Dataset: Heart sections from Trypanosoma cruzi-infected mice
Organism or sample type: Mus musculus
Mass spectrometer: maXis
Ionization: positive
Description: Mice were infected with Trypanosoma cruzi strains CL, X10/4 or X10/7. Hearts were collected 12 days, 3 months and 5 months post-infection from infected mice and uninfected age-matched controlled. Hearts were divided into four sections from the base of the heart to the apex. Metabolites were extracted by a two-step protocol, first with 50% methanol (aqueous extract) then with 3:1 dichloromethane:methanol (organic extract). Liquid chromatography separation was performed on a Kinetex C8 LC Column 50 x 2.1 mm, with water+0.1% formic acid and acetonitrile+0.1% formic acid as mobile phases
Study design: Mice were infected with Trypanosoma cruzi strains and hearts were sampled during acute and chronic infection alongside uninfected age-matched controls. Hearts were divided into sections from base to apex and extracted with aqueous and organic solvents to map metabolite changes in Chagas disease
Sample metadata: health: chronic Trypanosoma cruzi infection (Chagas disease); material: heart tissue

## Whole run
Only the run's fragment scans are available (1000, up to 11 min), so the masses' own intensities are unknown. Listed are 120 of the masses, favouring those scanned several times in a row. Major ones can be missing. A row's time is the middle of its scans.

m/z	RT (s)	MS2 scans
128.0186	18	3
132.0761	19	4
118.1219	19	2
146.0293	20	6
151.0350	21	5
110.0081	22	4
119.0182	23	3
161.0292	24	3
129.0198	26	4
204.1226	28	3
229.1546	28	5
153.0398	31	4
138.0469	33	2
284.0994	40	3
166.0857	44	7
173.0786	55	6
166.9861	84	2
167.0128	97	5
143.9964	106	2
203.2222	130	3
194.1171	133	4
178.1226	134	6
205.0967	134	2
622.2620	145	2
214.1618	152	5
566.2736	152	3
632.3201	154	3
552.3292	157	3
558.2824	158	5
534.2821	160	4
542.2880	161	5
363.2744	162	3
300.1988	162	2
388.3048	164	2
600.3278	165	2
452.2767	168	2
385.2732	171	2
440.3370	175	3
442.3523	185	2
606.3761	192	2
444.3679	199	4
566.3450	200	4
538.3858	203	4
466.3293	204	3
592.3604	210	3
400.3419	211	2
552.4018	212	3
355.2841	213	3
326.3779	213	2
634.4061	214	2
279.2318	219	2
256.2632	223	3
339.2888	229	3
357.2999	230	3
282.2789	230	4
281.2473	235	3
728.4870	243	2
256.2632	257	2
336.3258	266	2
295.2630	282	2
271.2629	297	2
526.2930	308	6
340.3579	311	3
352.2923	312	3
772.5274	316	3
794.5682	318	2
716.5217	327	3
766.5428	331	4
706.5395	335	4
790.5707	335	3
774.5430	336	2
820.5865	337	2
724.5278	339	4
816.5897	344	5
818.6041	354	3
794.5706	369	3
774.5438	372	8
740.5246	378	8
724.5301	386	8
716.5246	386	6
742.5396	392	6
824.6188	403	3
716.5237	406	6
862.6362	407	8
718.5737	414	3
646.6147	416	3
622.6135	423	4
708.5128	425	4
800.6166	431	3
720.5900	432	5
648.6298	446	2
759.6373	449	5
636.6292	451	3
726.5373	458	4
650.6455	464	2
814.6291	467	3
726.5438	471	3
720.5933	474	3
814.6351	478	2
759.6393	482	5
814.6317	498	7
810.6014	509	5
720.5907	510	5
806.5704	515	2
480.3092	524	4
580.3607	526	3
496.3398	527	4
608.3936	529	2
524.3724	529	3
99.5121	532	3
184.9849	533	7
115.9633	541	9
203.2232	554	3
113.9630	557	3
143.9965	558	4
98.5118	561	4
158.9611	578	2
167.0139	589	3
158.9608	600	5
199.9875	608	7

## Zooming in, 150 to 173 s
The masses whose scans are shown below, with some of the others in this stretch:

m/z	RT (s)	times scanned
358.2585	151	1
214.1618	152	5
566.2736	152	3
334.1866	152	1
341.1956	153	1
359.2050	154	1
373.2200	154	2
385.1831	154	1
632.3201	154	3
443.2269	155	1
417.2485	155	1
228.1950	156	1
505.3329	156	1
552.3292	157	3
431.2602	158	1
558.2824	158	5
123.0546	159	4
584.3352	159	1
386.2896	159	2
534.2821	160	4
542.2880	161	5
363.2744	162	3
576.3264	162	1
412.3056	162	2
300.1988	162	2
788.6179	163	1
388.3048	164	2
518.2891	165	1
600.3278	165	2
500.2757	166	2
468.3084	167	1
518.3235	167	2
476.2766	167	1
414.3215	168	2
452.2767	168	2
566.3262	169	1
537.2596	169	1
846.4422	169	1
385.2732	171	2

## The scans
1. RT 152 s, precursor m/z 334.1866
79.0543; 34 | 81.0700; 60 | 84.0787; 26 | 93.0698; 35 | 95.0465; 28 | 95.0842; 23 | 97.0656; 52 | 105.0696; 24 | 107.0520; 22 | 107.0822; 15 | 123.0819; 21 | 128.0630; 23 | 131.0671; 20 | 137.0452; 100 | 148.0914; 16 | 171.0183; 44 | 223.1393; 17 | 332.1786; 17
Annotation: Fragments with one fitting formula: 105.0696 C8H9+, 97.0656 C6H9O+, 93.0698 C7H9+, 84.0787 C5H10N+, 81.0700 C6H9+, 79.0543 C6H7+.

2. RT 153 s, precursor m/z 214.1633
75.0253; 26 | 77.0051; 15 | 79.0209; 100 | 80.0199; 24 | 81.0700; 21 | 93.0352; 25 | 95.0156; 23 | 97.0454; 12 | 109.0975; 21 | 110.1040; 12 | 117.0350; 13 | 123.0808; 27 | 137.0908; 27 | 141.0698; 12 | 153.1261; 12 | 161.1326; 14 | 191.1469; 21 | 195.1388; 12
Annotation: Fragments with one fitting formula: 81.0700 C6H9+.

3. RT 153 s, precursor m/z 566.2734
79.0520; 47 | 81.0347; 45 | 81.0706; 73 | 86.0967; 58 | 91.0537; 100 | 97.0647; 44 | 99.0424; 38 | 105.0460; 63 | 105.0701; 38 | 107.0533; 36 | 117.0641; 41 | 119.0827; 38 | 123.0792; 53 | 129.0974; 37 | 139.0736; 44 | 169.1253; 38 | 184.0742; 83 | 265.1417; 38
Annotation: Fragments with one fitting formula: 86.0967 C5H12N+, 81.0706 C6H9+, 81.0347 C5H5O+.

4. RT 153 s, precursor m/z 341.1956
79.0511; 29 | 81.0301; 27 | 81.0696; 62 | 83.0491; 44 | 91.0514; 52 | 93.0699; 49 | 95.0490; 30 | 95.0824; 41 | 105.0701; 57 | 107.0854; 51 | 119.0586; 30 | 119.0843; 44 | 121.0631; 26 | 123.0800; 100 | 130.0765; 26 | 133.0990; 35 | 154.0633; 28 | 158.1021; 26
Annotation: Tentative composition C18H29O6+. Estimated probability 0.57.
Peak formulas, by exact mass: m/z 81.0696 C6H9+; m/z 83.0491 C5H7O+; m/z 93.0699 C7H9+; m/z 95.0490 C6H7O+; m/z 105.0701 C8H9+; m/z 107.0854 C8H11+; m/z 119.0843 C9H11+; m/z 121.0631 C8H9O+; m/z 123.0800 C8H11O+; m/z 133.0990 C10H13+

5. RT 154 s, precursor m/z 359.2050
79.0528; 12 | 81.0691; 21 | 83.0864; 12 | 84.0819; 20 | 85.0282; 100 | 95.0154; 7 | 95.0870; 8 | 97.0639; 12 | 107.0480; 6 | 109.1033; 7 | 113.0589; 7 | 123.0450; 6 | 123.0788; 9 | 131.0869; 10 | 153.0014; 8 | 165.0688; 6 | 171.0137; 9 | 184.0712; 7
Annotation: Fragments with one fitting formula: 85.0282 C4H5O2+, 84.0819 C5H10N+, 83.0864 C6H11+.

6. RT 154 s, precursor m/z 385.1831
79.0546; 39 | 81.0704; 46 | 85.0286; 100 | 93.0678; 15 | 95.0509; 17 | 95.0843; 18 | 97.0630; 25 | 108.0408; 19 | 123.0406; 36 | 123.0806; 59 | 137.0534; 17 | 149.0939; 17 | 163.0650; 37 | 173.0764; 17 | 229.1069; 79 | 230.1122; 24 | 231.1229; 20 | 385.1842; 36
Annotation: Fragments with one fitting formula: 85.0286 C4H5O2+, 81.0704 C6H9+, 79.0546 C6H7+.

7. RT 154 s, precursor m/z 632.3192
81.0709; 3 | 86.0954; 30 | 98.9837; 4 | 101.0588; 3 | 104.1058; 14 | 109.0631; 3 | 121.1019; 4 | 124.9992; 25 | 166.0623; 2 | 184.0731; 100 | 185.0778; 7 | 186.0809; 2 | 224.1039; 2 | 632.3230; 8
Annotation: Fragments with one fitting formula: 104.1058 C5H14NO+, 86.0954 C5H12N+.

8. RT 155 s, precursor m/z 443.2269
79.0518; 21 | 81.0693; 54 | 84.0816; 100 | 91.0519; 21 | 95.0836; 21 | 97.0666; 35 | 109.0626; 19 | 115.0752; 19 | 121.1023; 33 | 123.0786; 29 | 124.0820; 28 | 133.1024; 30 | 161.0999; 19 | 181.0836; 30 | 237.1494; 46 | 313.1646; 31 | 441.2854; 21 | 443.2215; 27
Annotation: Fragments with one fitting formula: 84.0816 C5H10N+.

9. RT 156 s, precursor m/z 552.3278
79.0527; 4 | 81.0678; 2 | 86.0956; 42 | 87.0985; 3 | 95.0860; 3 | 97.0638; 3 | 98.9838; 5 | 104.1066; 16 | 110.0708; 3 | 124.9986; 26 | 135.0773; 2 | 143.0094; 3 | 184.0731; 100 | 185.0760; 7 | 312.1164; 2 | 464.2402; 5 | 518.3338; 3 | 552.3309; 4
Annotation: Tentatively the lipid PC 18:1;O (C26H50NO9P, [M+H]+). Estimated probability 0.73.
Peak formulas, by exact mass: m/z 86.0956 C5H12N+; m/z 98.9838 H4O4P+; m/z 104.1066 C5H14NO+; m/z 464.2402 C21H39NO8P+ (C5H12O lost); m/z 552.3309 C26H51NO9P+ (precursor)

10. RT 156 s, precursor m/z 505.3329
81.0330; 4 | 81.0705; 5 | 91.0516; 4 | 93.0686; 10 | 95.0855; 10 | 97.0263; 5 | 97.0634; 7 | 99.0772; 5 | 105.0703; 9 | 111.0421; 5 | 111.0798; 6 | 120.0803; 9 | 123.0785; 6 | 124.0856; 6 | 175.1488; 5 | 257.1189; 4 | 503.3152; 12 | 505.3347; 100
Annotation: Fragments with one fitting formula: 120.0803 C8H10N+, 95.0855 C7H11+, 81.0705 C6H9+.

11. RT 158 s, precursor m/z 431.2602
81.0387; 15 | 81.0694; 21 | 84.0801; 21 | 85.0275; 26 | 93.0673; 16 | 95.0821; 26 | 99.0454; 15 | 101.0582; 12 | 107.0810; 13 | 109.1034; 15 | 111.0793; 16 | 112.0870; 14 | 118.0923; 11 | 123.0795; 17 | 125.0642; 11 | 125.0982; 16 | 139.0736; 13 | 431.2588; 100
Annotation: Fragments with one fitting formula: 84.0801 C5H10N+.

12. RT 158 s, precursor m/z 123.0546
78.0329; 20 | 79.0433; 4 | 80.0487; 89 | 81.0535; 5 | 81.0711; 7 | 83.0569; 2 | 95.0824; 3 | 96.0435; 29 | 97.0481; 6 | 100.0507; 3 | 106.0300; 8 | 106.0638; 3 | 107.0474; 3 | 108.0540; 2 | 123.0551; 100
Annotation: [M+H]+ of C6H6N2O, probably Nicotinamide, NC(=O)c1cccnc1. A better scan would help confirm this. Estimated probability 0.85.
Peak formulas, by exact mass: m/z 78.0329 C5H4N+ (CH3NO lost); m/z 80.0487 C5H6N+ (HNCO lost); m/z 96.0435 C5H6NO+ (HCN lost); m/z 123.0551 C6H7N2O+ (precursor)
Ranked candidates for C6H6N2O [M+H]+: Nicotinamide, NC(=O)c1cccnc1: 85%; none of these: 15%

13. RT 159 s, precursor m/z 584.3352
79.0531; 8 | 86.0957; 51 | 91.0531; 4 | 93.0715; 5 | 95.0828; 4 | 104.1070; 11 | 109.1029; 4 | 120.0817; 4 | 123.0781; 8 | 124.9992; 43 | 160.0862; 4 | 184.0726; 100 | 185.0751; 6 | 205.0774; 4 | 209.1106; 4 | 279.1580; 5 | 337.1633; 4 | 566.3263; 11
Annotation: Likely the lipid PC 22:5 (C30H50NO8P, [M+H]+). Estimated probability 0.80.
Peak formulas, by exact mass: m/z 79.0531 C6H7+; m/z 86.0957 C5H12N+; m/z 91.0531 C7H7+; m/z 104.1070 C5H14NO+; m/z 123.0781 C8H11O+; m/z 279.1580 C16H23O4+; m/z 566.3263 C30H49NO7P+ (H2O lost)

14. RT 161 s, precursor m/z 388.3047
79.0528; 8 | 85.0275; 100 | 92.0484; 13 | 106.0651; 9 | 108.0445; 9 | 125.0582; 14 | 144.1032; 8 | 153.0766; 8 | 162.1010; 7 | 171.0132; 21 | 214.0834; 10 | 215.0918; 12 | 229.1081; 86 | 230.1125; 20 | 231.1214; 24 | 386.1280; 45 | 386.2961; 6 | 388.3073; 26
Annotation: Tentative composition C21H42NO5+. A better scan would help confirm this. Some main peaks are unassigned, so the spectrum may be mixed.

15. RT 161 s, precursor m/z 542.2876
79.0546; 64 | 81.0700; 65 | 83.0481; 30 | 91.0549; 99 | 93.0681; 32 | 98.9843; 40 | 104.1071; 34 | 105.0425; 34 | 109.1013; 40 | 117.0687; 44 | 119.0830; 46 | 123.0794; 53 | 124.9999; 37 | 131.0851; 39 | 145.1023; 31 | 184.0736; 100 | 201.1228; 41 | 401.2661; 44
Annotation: Losses from the precursor: C2H8NO4P to 401.2661. Fragments with one fitting formula: 131.0851 C10H11+, 109.1013 C8H13+, 104.1071 C5H14NO+, 81.0700 C6H9+, 79.0546 C6H7+.

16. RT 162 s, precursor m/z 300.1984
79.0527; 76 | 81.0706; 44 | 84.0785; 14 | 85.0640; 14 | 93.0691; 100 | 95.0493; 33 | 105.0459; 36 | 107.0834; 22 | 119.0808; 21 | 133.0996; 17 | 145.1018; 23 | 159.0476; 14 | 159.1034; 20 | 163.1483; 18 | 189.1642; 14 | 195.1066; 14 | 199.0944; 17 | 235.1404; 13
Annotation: Tentative composition C16H30NO2S+. A better scan would help confirm this. Estimated probability 0.64.
Peak formulas, by exact mass: m/z 79.0527 C6H7+; m/z 81.0706 C6H9+; m/z 85.0640 C5H9O+; m/z 93.0691 C7H9+; m/z 95.0493 C6H7O+; m/z 107.0834 C8H11+ (C8H19NO2S lost); m/z 133.0996 C10H13+; m/z 145.1018 C11H13+; m/z 159.0476 C7H11O2S+ (C9H19N lost); m/z 163.1483 C12H19+ (C4H11NO2S lost)

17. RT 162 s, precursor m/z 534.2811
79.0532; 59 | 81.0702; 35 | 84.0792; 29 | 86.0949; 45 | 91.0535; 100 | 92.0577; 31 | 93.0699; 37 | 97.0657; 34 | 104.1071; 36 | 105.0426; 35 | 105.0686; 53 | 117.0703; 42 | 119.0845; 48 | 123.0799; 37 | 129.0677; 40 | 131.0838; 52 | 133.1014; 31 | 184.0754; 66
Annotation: Fragments with one fitting formula: 104.1071 C5H14NO+, 97.0657 C6H9O+, 93.0699 C7H9+, 86.0949 C5H12N+, 84.0792 C5H10N+, 81.0702 C6H9+.

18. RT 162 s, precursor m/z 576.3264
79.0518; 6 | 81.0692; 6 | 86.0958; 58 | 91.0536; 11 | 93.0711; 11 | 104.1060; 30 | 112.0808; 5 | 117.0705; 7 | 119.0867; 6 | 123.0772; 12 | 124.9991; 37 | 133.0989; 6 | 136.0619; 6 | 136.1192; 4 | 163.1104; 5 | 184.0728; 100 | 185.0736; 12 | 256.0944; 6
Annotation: Tentatively the lipid PC 20:3;O (C28H50NO9P, [M+H]+). Estimated probability 0.51.
Peak formulas, by exact mass: m/z 81.0692 C6H9+; m/z 86.0958 C5H12N+; m/z 91.0536 C7H7+; m/z 93.0711 C7H9+; m/z 104.1060 C5H14NO+; m/z 117.0705 C9H9+; m/z 133.0989 C10H13+; m/z 163.1104 C11H15O+

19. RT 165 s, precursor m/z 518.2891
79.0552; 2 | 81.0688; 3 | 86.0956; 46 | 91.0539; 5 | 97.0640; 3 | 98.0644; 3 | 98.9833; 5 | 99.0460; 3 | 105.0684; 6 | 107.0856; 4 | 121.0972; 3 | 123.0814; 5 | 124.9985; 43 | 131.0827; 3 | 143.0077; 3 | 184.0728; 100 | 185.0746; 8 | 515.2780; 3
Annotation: Tentative composition C25H45NO8P+. This ion alone may not settle the call. Estimated probability 0.71.
Peak formulas, by exact mass: m/z 86.0956 C5H12N+; m/z 91.0539 C7H7+; m/z 98.9833 H4O4P+; m/z 105.0684 C8H9+; m/z 107.0856 C8H11+; m/z 123.0814 C8H11O+

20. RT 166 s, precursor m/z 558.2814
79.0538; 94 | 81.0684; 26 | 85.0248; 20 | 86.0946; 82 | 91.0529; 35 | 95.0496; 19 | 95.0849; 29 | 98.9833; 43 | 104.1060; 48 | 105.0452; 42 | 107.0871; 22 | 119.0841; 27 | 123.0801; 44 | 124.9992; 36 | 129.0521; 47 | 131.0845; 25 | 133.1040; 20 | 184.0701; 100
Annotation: Fragments with one fitting formula: 104.1060 C5H14NO+, 86.0946 C5H12N+.

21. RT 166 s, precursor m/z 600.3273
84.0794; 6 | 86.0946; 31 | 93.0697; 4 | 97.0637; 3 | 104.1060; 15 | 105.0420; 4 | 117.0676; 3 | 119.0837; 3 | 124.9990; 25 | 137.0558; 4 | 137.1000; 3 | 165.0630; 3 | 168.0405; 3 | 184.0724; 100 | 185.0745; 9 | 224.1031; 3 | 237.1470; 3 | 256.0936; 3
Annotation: Ion formula C30H51NO9P+; adduct and structure open. A better scan would help confirm this. Estimated probability 0.92.
Peak formulas, by exact mass: m/z 84.0794 C5H10N+; m/z 86.0946 C5H12N+; m/z 104.1060 C5H14NO+

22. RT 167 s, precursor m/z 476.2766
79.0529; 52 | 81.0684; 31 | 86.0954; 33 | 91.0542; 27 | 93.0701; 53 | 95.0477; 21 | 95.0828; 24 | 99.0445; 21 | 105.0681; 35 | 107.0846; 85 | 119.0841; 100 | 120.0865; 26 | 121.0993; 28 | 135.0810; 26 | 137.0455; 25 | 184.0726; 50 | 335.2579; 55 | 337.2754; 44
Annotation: Tentative composition C23H43NO7P+. A better scan would help confirm this. Estimated probability 0.71.
Peak formulas, by exact mass: m/z 79.0529 C6H7+; m/z 81.0684 C6H9+; m/z 86.0954 C5H12N+; m/z 91.0542 C7H7+; m/z 93.0701 C7H9+; m/z 95.0477 C6H7O+; m/z 99.0445 C5H7O2+; m/z 105.0681 C8H9+; m/z 107.0846 C8H11+; m/z 119.0841 C9H11+; m/z 121.0993 C9H13+; m/z 135.0810 C9H11O+; m/z 335.2579 C21H35O3+ (C2H8NO4P lost)

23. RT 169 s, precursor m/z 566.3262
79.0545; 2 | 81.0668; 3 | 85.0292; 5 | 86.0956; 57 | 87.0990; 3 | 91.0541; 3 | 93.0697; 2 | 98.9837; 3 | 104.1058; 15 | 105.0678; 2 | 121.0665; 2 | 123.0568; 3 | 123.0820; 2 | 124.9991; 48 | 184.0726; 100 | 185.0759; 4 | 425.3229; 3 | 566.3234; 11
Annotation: Tentative composition C30H49NO7P+. Estimated probability 0.51.
Peak formulas, by exact mass: m/z 85.0292 C4H5O2+; m/z 86.0956 C5H12N+; m/z 104.1058 C5H14NO+; m/z 566.3234 C30H49NO7P+ (precursor)

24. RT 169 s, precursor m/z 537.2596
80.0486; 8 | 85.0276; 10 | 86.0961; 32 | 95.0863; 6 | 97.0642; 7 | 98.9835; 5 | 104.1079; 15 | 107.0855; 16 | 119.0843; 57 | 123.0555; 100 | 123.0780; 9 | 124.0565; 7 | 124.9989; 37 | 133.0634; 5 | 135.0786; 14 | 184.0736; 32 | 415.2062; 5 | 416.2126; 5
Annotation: Fragments with one fitting formula: 107.0855 C8H11+, 104.1079 C5H14NO+, 95.0863 C7H11+, 86.0961 C5H12N+.

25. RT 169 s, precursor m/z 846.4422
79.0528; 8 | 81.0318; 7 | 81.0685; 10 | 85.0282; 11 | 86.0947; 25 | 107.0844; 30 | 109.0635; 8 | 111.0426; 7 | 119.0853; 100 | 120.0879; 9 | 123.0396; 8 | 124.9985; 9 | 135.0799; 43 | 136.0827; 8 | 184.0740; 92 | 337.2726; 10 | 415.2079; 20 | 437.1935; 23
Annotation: Fragments with one fitting formula: 119.0853 C9H11+, 86.0947 C5H12N+, 85.0282 C4H5O2+.

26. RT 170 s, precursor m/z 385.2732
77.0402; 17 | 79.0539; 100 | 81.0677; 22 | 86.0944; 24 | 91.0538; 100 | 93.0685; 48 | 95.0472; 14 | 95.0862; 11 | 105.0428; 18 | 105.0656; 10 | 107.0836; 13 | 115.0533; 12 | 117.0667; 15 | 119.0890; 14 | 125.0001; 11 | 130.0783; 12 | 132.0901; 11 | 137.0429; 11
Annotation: Fragments with one fitting formula: 95.0862 C7H11+, 86.0944 C5H12N+.

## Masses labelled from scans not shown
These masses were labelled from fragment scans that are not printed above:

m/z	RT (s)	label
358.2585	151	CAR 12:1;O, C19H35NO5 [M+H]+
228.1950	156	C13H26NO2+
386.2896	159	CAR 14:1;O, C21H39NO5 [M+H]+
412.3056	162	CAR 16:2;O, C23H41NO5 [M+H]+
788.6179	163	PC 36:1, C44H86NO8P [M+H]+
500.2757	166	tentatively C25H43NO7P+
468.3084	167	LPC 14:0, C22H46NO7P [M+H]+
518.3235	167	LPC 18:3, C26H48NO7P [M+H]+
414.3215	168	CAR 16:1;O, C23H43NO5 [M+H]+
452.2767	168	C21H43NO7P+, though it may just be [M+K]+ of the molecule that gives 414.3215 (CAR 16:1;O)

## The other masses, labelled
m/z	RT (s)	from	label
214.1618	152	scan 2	not assigned
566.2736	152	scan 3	not assigned
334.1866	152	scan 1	not assigned
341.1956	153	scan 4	tentatively C18H29O6+
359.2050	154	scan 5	not assigned
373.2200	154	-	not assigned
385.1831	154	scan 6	not assigned
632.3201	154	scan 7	not assigned
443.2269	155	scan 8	not assigned
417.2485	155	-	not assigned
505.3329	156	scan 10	not assigned
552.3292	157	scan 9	tentatively PC 18:1;O, C26H50NO9P [M+H]+
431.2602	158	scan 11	not assigned
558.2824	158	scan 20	not assigned
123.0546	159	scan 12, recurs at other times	likely Nicotinamide, C6H6N2O [M+H]+ (perhaps background, or a peak's tail)
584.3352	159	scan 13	likely PC 22:5, C30H50NO8P [M+H]+
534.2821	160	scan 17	not assigned
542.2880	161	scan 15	not assigned
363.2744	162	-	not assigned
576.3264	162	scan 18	tentatively PC 20:3;O, C28H50NO9P [M+H]+
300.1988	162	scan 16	tentatively C16H30NO2S+
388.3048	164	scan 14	tentatively C21H42NO5+ (the spectrum may be mixed)
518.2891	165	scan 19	tentatively C25H45NO8P+
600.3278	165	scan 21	probably C30H51NO9P+
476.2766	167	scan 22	tentatively C23H43NO7P+
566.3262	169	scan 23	tentatively C30H49NO7P+
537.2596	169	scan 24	not assigned
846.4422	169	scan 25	not assigned
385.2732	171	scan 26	not assigned